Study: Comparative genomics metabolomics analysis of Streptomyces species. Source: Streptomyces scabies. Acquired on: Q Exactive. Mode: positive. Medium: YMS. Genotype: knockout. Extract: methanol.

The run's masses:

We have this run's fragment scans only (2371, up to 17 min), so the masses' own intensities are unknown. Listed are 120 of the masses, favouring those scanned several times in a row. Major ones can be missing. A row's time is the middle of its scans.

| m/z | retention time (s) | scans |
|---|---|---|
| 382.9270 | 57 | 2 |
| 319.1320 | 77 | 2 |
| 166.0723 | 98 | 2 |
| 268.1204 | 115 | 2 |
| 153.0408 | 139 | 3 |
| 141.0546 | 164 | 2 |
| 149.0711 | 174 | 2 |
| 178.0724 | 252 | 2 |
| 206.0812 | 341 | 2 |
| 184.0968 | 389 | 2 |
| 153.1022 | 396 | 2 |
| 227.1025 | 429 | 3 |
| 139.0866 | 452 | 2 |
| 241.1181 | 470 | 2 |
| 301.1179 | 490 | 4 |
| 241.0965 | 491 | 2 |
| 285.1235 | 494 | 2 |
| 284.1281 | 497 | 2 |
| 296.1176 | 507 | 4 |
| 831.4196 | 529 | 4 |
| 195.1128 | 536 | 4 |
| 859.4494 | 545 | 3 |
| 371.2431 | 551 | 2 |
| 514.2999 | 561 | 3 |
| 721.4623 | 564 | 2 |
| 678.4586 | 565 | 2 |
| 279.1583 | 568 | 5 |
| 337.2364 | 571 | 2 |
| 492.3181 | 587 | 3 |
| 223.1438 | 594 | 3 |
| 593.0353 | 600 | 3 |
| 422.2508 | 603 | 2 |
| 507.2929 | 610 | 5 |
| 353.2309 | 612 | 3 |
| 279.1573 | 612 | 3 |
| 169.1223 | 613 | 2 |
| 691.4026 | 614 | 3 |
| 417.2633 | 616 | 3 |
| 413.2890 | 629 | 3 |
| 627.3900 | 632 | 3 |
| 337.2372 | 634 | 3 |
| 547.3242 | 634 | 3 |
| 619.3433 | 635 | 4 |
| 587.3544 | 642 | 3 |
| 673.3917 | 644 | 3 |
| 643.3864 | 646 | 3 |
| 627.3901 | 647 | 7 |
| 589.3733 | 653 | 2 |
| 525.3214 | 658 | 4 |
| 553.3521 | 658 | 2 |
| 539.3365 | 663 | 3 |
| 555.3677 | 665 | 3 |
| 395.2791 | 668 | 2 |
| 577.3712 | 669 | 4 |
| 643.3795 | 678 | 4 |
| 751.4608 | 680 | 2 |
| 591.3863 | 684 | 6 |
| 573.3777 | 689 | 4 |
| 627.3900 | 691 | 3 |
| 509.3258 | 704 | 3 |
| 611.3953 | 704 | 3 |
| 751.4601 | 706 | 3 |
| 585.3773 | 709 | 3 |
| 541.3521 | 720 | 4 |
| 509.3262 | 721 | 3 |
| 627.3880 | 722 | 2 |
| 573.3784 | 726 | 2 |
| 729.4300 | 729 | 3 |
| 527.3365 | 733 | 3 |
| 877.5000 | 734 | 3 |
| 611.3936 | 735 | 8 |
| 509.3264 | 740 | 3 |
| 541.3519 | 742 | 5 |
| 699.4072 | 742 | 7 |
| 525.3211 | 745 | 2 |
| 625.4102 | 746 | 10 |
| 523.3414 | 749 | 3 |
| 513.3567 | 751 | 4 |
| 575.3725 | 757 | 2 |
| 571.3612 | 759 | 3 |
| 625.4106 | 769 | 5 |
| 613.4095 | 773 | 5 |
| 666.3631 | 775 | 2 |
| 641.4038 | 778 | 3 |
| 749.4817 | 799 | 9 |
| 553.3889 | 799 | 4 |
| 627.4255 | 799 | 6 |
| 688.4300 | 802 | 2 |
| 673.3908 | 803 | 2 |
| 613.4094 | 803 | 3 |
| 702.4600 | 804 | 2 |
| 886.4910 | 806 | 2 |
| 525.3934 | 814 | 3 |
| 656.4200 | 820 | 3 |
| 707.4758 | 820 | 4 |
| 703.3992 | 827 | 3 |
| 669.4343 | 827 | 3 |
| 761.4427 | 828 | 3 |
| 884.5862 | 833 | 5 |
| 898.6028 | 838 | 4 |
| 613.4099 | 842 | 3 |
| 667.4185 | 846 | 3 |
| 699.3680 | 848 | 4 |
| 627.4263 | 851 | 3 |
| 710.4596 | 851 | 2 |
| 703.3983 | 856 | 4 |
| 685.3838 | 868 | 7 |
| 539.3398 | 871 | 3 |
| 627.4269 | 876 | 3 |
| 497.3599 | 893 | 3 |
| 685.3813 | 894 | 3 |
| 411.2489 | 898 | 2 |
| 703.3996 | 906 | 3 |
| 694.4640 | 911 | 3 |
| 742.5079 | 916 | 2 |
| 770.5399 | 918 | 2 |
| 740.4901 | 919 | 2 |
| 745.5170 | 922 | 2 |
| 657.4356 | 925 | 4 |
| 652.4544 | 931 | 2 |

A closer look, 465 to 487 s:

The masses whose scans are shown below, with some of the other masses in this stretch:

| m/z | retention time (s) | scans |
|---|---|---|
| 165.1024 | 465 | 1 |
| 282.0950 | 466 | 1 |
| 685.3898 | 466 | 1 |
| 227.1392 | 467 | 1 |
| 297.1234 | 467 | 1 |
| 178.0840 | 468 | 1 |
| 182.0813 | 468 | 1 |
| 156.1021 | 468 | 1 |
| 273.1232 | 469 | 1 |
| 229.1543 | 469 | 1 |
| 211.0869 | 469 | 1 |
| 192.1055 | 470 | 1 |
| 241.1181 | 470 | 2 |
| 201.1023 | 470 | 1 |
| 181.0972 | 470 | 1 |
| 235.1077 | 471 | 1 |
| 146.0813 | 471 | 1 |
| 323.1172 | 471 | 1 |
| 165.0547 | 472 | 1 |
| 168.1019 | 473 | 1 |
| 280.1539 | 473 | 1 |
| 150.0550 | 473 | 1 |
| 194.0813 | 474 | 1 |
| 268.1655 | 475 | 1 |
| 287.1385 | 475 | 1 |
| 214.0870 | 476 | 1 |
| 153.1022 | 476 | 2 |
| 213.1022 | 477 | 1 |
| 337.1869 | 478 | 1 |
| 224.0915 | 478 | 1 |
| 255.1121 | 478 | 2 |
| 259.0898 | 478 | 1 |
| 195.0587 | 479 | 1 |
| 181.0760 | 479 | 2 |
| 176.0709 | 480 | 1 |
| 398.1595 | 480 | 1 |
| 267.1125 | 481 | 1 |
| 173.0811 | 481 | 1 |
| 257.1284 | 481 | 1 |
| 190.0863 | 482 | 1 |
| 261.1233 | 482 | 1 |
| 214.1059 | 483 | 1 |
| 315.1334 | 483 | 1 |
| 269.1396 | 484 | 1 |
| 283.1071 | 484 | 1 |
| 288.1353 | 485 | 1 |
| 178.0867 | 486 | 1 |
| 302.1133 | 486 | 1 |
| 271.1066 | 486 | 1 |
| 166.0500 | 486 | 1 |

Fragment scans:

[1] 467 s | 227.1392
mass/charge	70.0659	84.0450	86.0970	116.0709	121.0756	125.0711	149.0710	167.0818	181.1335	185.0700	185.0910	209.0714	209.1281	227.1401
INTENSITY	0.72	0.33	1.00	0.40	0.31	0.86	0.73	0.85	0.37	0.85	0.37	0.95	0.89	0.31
Ion C11H19N2O3+, likely [M+H]+ of C11H18N2O3; structure open.
Annotated peaks: 227.1401: C11H19N2O3+ precursor | 209.1281: C11H17N2O2+ | 181.1335: C10H17N2O+ | 167.0818: C8H11N2O2+ | 149.0710: C8H9N2O+ | 125.0711: C6H9N2O+ | 121.0756: C7H9N2+ | 116.0709: C5H10NO2+ | 86.0970: C5H12N+ | 84.0450: C4H6NO+ | 70.0659: C4H8N+

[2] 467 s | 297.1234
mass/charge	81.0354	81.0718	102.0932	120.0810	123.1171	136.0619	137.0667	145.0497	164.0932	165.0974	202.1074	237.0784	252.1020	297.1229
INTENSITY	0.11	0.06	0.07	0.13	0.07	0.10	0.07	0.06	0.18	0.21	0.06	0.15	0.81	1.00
Tentative composition C17H17N2O3+. A better scan would help confirm this.
Annotated peaks: 297.1229: C17H17N2O3+ precursor | 252.1020: C16H14NO2+ | 237.0784: C15H11NO2+• | 120.0810: C8H10N+

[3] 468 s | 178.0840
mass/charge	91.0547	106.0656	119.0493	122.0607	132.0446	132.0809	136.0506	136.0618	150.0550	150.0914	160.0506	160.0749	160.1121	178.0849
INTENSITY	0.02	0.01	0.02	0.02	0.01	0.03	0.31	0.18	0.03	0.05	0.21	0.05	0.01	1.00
Composition C8H13NNaO2+; not identified further. Another ion of the same compound would help confirm this.
Annotated peaks: 178.0849: C8H13NNaO2+ precursor | 122.0607: C7H8NO+ | 119.0493: C8H7O+ | 106.0656: C7H8N+ | 91.0547: C7H7+

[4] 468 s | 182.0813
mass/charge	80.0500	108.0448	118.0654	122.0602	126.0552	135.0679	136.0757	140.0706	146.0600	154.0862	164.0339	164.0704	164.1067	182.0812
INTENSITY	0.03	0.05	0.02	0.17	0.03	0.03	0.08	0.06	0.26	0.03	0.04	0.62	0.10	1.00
Composition C9H12NO3+; not identified further.
Annotated peaks: 182.0812: C9H12NO3+ precursor | 164.0704: C9H10NO2+ | 154.0862: C8H12NO2+ | 146.0600: C9H8NO+ | 140.0706: C7H10NO2+ | 136.0757: C8H10NO+ | 126.0552: C6H8NO2+ | 122.0602: C7H8NO+ | 108.0448: C6H6NO+ | 80.0500: C5H6N+

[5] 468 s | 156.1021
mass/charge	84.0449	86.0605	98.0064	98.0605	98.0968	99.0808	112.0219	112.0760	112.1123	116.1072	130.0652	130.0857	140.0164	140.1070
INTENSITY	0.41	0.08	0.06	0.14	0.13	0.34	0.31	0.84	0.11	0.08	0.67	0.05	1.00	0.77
Composition C8H14NO2+; not identified further.

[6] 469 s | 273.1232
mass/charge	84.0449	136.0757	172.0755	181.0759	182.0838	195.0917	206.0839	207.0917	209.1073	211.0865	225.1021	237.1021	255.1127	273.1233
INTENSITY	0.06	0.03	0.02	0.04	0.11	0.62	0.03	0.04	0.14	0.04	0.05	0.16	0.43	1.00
Ion C15H17N2O3+, likely [M+H]+ of C15H16N2O3; structure open. Likely class: Harmala alkaloids.
Chance of each structure for C15H16N2O3 [M+H]+: OCC(O)C(O)Cc1nccc2c1[nH]c1ccccc12 (in silico): 19% | 4-(9H-Pyrido[3,4-b]indol-1-yl)-1,2,4-butanetriol, OCC(O)CC(O)c1nccc2c1[nH]c1ccccc12: 4% | none of these: 77%
Annotated peaks: 273.1233: C15H17N2O3+ precursor | 255.1127: C15H15N2O2+ | 237.1021: C15H13N2O+ | 225.1021: C14H13N2O+ | 211.0865: C13H11N2O+ | 209.1073: C14H13N2+ | 207.0917: C14H11N2+ | 195.0917: C13H11N2+ | 182.0838: C12H10N2+• | 181.0759: C12H9N2+ | 136.0757: C8H10NO+ | 84.0449: C4H6NO+

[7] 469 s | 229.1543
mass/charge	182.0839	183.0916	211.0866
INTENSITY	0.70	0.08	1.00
Composition C11H21N2O3+; not identified further. A better scan would help confirm this. Much of the strong signal is not assigned to this ion.

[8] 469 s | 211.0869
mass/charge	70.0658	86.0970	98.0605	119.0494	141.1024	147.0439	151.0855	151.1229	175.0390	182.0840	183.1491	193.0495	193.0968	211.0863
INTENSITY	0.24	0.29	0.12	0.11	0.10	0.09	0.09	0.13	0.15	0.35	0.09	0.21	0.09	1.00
Tentative composition C13H11N2O+. A better scan would help confirm this.

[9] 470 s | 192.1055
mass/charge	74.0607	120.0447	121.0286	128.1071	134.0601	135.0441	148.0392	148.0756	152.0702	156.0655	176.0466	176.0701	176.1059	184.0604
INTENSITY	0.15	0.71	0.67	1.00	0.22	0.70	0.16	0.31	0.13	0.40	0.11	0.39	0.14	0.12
Low-mass fragments fit 128.1071 C7H14NO+.

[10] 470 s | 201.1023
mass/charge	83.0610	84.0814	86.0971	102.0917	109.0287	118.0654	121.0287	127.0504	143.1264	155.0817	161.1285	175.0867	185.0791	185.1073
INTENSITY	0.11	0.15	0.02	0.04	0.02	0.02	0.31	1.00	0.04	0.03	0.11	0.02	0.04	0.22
Tentative composition C12H13N2O+. Another ion of the same compound would help confirm this. Much of the strong signal is not assigned to this ion.

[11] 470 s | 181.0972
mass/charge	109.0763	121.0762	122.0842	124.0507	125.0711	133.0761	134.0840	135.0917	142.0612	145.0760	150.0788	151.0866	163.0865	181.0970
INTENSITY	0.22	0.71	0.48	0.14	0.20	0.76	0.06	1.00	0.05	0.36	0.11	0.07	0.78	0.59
Composition C9H13N2O2+; not identified further.
Annotated peaks: 181.0970: C9H13N2O2+ precursor | 163.0865: C9H11N2O+ | 151.0866: C8H11N2O+ | 150.0788: C8H10N2O+• | 145.0760: C9H9N2+ | 135.0917: C8H11N2+ | 133.0761: C8H9N2+ | 125.0711: C6H9N2O+ | 122.0842: C7H10N2+• | 121.0762: C7H9N2+ | 109.0763: C6H9N2+

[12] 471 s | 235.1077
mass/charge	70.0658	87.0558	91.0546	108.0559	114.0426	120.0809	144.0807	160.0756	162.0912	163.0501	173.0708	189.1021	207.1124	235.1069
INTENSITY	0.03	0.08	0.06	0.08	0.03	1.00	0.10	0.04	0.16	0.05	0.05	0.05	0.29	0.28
Tentatively CYCLO(-PHE-SER), O=C1NC(Cc2ccccc2)C(=O)NC1CO or a related isomer (C12H14N2O3, [M+H]+). Likely class: Carboxylic acids and derivatives.
Annotated peaks: 235.1069: C12H15N2O3+ precursor | 207.1124: C11H15N2O2+ | 189.1021: C11H13N2O+ | 173.0708: C10H9N2O+ | 163.0501: C8H7N2O2+ | 162.0912: C10H12NO+ | 144.0807: C10H10N+ | 120.0809: C8H10N+ | 91.0546: C7H7+ | 87.0558: C3H7N2O+

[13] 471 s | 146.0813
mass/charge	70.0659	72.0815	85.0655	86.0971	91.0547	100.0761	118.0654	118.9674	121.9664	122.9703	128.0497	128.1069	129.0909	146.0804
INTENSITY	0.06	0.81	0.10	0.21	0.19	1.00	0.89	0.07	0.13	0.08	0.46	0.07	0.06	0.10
Ion C6H12NO3+, likely [M+H]+ of C6H11NO3; structure open.
Annotated peaks: 146.0804: C6H12NO3+ precursor | 100.0761: C5H10NO+ | 85.0655: C5H9O+ | 72.0815: C4H10N+ | 70.0659: C4H8N+

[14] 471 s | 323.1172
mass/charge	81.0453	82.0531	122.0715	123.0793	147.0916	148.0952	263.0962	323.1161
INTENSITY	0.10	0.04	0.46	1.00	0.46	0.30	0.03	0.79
Composition C14H19N4O3S+; not identified further. Likely class: Diazines.
Chance of each structure: Cc1ncc(C[n+]2csc(CCOC(=O)CO)c2C)c(N)n1 as [M]+: 25% | CC(=O)OCCc1sc(=O)n(Cc2cnc(C)nc2N)c1C as [M+H]+ (in silico): 4% | none of these: 71%
Annotated peaks: 323.1161: C14H19N4O3S+ precursor | 147.0916: C9H11N2+ | 123.0793: C6H9N3+• | 122.0715: C6H8N3+ | 81.0453: C4H5N2+

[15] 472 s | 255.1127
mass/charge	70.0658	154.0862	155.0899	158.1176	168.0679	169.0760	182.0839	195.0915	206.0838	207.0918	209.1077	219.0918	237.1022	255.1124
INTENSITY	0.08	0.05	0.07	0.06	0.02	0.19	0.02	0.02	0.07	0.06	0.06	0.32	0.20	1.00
Composition C15H15N2O2+; not identified further.
Annotated peaks: 255.1124: C15H15N2O2+ precursor | 237.1022: C15H13N2O+ | 219.0918: C15H11N2+ | 209.1077: C14H13N2+ | 207.0918: C14H11N2+ | 206.0838: C14H10N2+• | 195.0915: C13H11N2+ | 169.0760: C11H9N2+ | 70.0658: C4H8N+

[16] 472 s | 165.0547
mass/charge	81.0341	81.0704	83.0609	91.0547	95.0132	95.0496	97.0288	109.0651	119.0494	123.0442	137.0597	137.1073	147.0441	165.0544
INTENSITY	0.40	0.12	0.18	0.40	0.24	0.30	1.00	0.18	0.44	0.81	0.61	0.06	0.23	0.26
Composition C9H9O3+; not identified further.
Annotated peaks: 165.0544: C9H9O3+ precursor | 147.0441: C9H7O2+ | 137.0597: C8H9O2+ | 123.0442: C7H7O2+ | 119.0494: C8H7O+ | 109.0651: C7H9O+ | 97.0288: C5H5O2+ | 95.0496: C6H7O+ | 95.0132: C5H3O2+ | 91.0547: C7H7+ | 81.0704: C6H9+ | 81.0341: C5H5O+

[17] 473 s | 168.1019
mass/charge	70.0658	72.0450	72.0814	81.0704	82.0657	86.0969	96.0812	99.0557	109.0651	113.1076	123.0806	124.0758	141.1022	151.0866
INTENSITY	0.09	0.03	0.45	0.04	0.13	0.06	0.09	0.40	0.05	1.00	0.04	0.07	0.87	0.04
Ion C9H14NO2+, likely [M+H]+ of C9H13NO2; structure open. Much of the strong signal is not assigned to this ion.

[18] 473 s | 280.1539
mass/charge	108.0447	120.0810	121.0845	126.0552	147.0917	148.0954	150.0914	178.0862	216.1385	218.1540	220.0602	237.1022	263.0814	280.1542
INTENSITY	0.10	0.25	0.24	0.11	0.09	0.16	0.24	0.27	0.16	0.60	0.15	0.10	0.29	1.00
Tentative composition C15H22NO4+.
Annotated peaks: 280.1542: C15H22NO4+ precursor | 218.1540: C14H20NO+ | 216.1385: C14H18NO+ | 178.0862: C10H12NO2+ | 150.0914: C9H12NO+ | 126.0552: C6H8NO2+ | 120.0810: C8H10N+ | 108.0447: C6H6NO+

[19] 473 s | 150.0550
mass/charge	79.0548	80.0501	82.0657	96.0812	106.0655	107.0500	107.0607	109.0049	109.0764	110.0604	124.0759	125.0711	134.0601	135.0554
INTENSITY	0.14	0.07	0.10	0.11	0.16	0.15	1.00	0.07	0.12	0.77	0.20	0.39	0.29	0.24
Composition C8H8NO2+; not identified further. Much of the strong signal is not assigned to this ion.

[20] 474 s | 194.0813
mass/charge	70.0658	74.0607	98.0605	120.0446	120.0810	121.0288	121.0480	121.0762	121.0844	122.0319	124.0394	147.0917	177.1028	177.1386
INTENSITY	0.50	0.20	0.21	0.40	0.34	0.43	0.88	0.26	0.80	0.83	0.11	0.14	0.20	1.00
Composition C10H12NO3+; not identified further. A better scan would help confirm this. Much of the strong signal is not assigned to this ion.

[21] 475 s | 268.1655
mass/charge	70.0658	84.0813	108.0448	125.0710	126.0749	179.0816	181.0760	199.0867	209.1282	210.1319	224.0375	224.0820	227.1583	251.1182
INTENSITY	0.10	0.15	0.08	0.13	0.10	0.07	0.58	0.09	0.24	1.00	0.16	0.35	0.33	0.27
Composition C13H22N3O3+; not identified further. A better scan would help confirm this. Much of the strong signal is not assigned to this ion.

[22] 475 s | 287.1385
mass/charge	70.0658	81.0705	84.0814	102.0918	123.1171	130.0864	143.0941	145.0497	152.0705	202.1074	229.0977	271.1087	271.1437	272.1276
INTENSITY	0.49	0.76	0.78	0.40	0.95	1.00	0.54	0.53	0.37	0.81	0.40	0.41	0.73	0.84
Ion C16H19N2O3+, likely [M+H]+ of C16H18N2O3; structure open. A better scan would help confirm this.
Annotated peaks: 271.1087: C15H15N2O3+ | 229.0977: C13H13N2O2+ | 152.0705: C8H10NO2+ | 130.0864: C6H12NO2+ | 123.1171: C9H15+ | 102.0918: C5H12NO+ | 84.0814: C5H10N+ | 81.0705: C6H9+ | 70.0658: C4H8N+

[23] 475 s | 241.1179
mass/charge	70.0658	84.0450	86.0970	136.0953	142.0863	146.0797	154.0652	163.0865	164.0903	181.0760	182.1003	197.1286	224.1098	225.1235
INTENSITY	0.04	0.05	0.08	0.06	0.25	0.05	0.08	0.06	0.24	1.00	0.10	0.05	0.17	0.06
Composition C11H17N2O4+; not identified further. A better scan would help confirm this. Much of the strong signal is not assigned to this ion.

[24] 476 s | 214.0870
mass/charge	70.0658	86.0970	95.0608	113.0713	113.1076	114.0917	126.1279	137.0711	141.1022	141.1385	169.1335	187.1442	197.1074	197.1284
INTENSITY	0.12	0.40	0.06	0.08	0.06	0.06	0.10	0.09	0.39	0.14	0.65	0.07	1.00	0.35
Low-mass fragments fit 141.1022 C7H13N2O+, 137.0711 C7H9N2O+, 95.0608 C5H7N2+.

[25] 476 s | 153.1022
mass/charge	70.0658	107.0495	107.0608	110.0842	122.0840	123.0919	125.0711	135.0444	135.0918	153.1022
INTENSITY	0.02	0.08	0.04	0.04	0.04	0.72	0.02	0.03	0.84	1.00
Ion C8H13N2O+, likely [M+H]+ of C8H12N2O; structure open.
Annotated peaks: 153.1022: C8H13N2O+ precursor | 135.0918: C8H11N2+ | 123.0919: C7H11N2+ | 107.0608: C6H7N2+ | 107.0495: C7H7O+

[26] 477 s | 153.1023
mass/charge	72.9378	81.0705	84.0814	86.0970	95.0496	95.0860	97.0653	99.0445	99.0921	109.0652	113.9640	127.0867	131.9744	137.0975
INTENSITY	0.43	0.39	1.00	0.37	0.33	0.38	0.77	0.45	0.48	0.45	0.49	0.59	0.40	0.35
Tentative composition C8H13N2O+. A better scan would help confirm this.
Annotated peaks: 127.0867: C6H11N2O+ | 109.0652: C7H9O+ | 99.0921: C5H11N2+ | 97.0653: C6H9O+ | 95.0860: C7H11+ | 95.0496: C6H7O+ | 86.0970: C5H12N+ | 84.0814: C5H10N+ | 81.0705: C6H9+

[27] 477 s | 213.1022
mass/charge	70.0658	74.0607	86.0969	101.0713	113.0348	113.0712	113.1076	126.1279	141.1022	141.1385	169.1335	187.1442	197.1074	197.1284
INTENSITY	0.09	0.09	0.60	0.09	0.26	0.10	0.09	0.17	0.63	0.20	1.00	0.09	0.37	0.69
Tentative composition C13H13N2O+. A better scan would help confirm this. Much of the strong signal is not assigned to this ion.

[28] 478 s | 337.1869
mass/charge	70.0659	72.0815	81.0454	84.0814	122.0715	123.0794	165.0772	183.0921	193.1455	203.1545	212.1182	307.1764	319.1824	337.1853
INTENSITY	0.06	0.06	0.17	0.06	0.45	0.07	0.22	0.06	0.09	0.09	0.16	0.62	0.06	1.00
Mass differences fit CH2O to 307.1764. Low-mass fragments fit 122.0715 C6H8N3+, 84.0814 C5H10N+. Formula candidates: C16H25N4O4+, score 0.41.

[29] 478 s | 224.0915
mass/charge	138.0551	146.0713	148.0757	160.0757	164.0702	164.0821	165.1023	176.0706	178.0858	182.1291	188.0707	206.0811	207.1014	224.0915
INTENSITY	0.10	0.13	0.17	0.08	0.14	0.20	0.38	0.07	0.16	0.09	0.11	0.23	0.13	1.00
Composition C11H14NO4+; not identified further.
Annotated peaks: 224.0915: C11H14NO4+ precursor | 206.0811: C11H12NO3+ | 188.0707: C11H10NO2+ | 178.0858: C10H12NO2+ | 176.0706: C10H10NO2+ | 164.0702: C9H10NO2+ | 160.0757: C10H10NO+ | 148.0757: C9H10NO+ | 138.0551: C7H8NO2+

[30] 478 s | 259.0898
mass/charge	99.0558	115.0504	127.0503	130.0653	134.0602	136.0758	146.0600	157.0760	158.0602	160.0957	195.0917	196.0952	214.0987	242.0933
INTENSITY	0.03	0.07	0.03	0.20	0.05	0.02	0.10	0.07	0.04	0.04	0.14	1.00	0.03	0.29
Low-mass fragments fit 157.0760 C10H9N2+, 146.0600 C9H8NO+, 130.0653 C9H8N+, 115.0504 C4H7N2O2+.

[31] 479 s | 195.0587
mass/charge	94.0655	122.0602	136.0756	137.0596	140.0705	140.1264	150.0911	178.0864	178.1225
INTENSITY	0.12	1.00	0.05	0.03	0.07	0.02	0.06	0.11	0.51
Low-mass fragments fit 136.0756 C8H10NO+, 122.0602 C7H8NO+, 94.0655 C6H8N+.

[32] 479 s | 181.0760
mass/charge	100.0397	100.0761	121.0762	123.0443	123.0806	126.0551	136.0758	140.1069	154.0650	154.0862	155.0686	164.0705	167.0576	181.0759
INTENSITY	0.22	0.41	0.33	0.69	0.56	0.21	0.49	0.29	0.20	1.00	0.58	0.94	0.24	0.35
Tentative composition C12H9N2+. Another ion of the same compound would help confirm this. Much of the strong signal is not assigned to this ion.

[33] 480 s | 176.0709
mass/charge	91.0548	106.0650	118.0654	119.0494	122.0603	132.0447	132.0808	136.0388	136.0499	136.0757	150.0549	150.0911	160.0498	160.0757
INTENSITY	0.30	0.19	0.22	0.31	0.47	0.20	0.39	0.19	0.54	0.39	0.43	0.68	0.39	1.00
Composition C10H10NO2+; not identified further.
Annotated peaks: 150.0549: C8H8NO2+ | 136.0388: C7H6NO2+ | 132.0808: C9H10N+ | 132.0447: C8H6NO+ | 122.0603: C7H8NO+ | 119.0494: C8H7O+ | 118.0654: C8H8N+ | 106.0650: C7H8N+ | 91.0548: C7H7+

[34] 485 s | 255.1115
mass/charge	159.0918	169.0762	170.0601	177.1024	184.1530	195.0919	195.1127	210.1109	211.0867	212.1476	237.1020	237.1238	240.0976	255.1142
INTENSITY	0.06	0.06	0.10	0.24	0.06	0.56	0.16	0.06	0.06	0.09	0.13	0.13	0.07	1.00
Mass differences fit H2O to 237.1020, C2H4O2 to 195.0919. Low-mass fragments fit 159.0918 C10H11N2+.

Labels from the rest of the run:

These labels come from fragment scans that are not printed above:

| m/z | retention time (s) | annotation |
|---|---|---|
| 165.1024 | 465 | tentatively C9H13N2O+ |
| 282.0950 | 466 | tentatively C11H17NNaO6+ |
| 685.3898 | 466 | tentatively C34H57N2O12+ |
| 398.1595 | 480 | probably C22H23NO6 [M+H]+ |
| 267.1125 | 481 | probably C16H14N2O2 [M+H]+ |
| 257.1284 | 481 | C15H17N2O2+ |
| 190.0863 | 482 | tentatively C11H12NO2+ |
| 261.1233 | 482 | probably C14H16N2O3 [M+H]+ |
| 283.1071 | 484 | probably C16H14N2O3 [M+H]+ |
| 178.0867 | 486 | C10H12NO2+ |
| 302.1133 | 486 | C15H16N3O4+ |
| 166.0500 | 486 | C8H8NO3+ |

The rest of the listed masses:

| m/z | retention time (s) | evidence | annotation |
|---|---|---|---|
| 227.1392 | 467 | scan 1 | probably C11H18N2O3 [M+H]+ |
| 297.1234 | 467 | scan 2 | tentatively C17H17N2O3+ |
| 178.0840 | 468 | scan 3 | probably C8H13NNaO2+ |
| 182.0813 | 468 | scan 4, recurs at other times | C9H12NO3+ (perhaps background, or a peak's tail) |
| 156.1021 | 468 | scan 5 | probably C8H14NO2+ |
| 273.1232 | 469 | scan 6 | probably C15H16N2O3 [M+H]+ |
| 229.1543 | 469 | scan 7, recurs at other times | probably C11H21N2O3+ (the spectrum may be mixed) (perhaps background, or a peak's tail) |
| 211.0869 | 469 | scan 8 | tentatively C13H11N2O+ |
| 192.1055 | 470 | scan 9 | unknown |
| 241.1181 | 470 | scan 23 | probably C11H17N2O4+ (the spectrum may be mixed) |
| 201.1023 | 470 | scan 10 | tentatively C12H13N2O+ (the spectrum may be mixed) |
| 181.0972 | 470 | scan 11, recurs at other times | C9H13N2O2+ (perhaps background, or a peak's tail) |
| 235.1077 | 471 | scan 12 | tentatively CYCLO(-PHE-SER) or an isomer, C12H14N2O3 [M+H]+ |
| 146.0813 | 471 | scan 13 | probably C6H11NO3 [M+H]+ |
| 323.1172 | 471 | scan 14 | C14H19N4O3S+ |
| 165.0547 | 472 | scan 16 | C9H9O3+ |
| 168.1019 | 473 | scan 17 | probably C9H13NO2 [M+H]+ (the spectrum may be mixed) |
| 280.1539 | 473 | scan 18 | tentatively C15H22NO4+ |
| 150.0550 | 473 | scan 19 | probably C8H8NO2+ (the spectrum may be mixed) |
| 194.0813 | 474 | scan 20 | probably C10H12NO3+ (the spectrum may be mixed) |
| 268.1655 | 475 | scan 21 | probably C13H22N3O3+ (the spectrum may be mixed) |
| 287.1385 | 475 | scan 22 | probably C16H18N2O3 [M+H]+ |
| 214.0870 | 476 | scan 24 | unknown |
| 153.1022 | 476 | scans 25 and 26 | probably C8H12N2O [M+H]+ |
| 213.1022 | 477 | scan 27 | tentatively C13H13N2O+ (the spectrum may be mixed) |
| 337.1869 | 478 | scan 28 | unknown |
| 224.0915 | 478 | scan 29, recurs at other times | C11H14NO4+ (perhaps background, or a peak's tail) |
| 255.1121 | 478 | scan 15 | C15H15N2O2+ |
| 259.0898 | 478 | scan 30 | unknown |
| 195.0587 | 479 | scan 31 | unknown |
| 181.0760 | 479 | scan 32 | tentatively C12H9N2+ (the spectrum may be mixed) |
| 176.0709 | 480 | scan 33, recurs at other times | C10H10NO2+ (perhaps background, or a peak's tail) |
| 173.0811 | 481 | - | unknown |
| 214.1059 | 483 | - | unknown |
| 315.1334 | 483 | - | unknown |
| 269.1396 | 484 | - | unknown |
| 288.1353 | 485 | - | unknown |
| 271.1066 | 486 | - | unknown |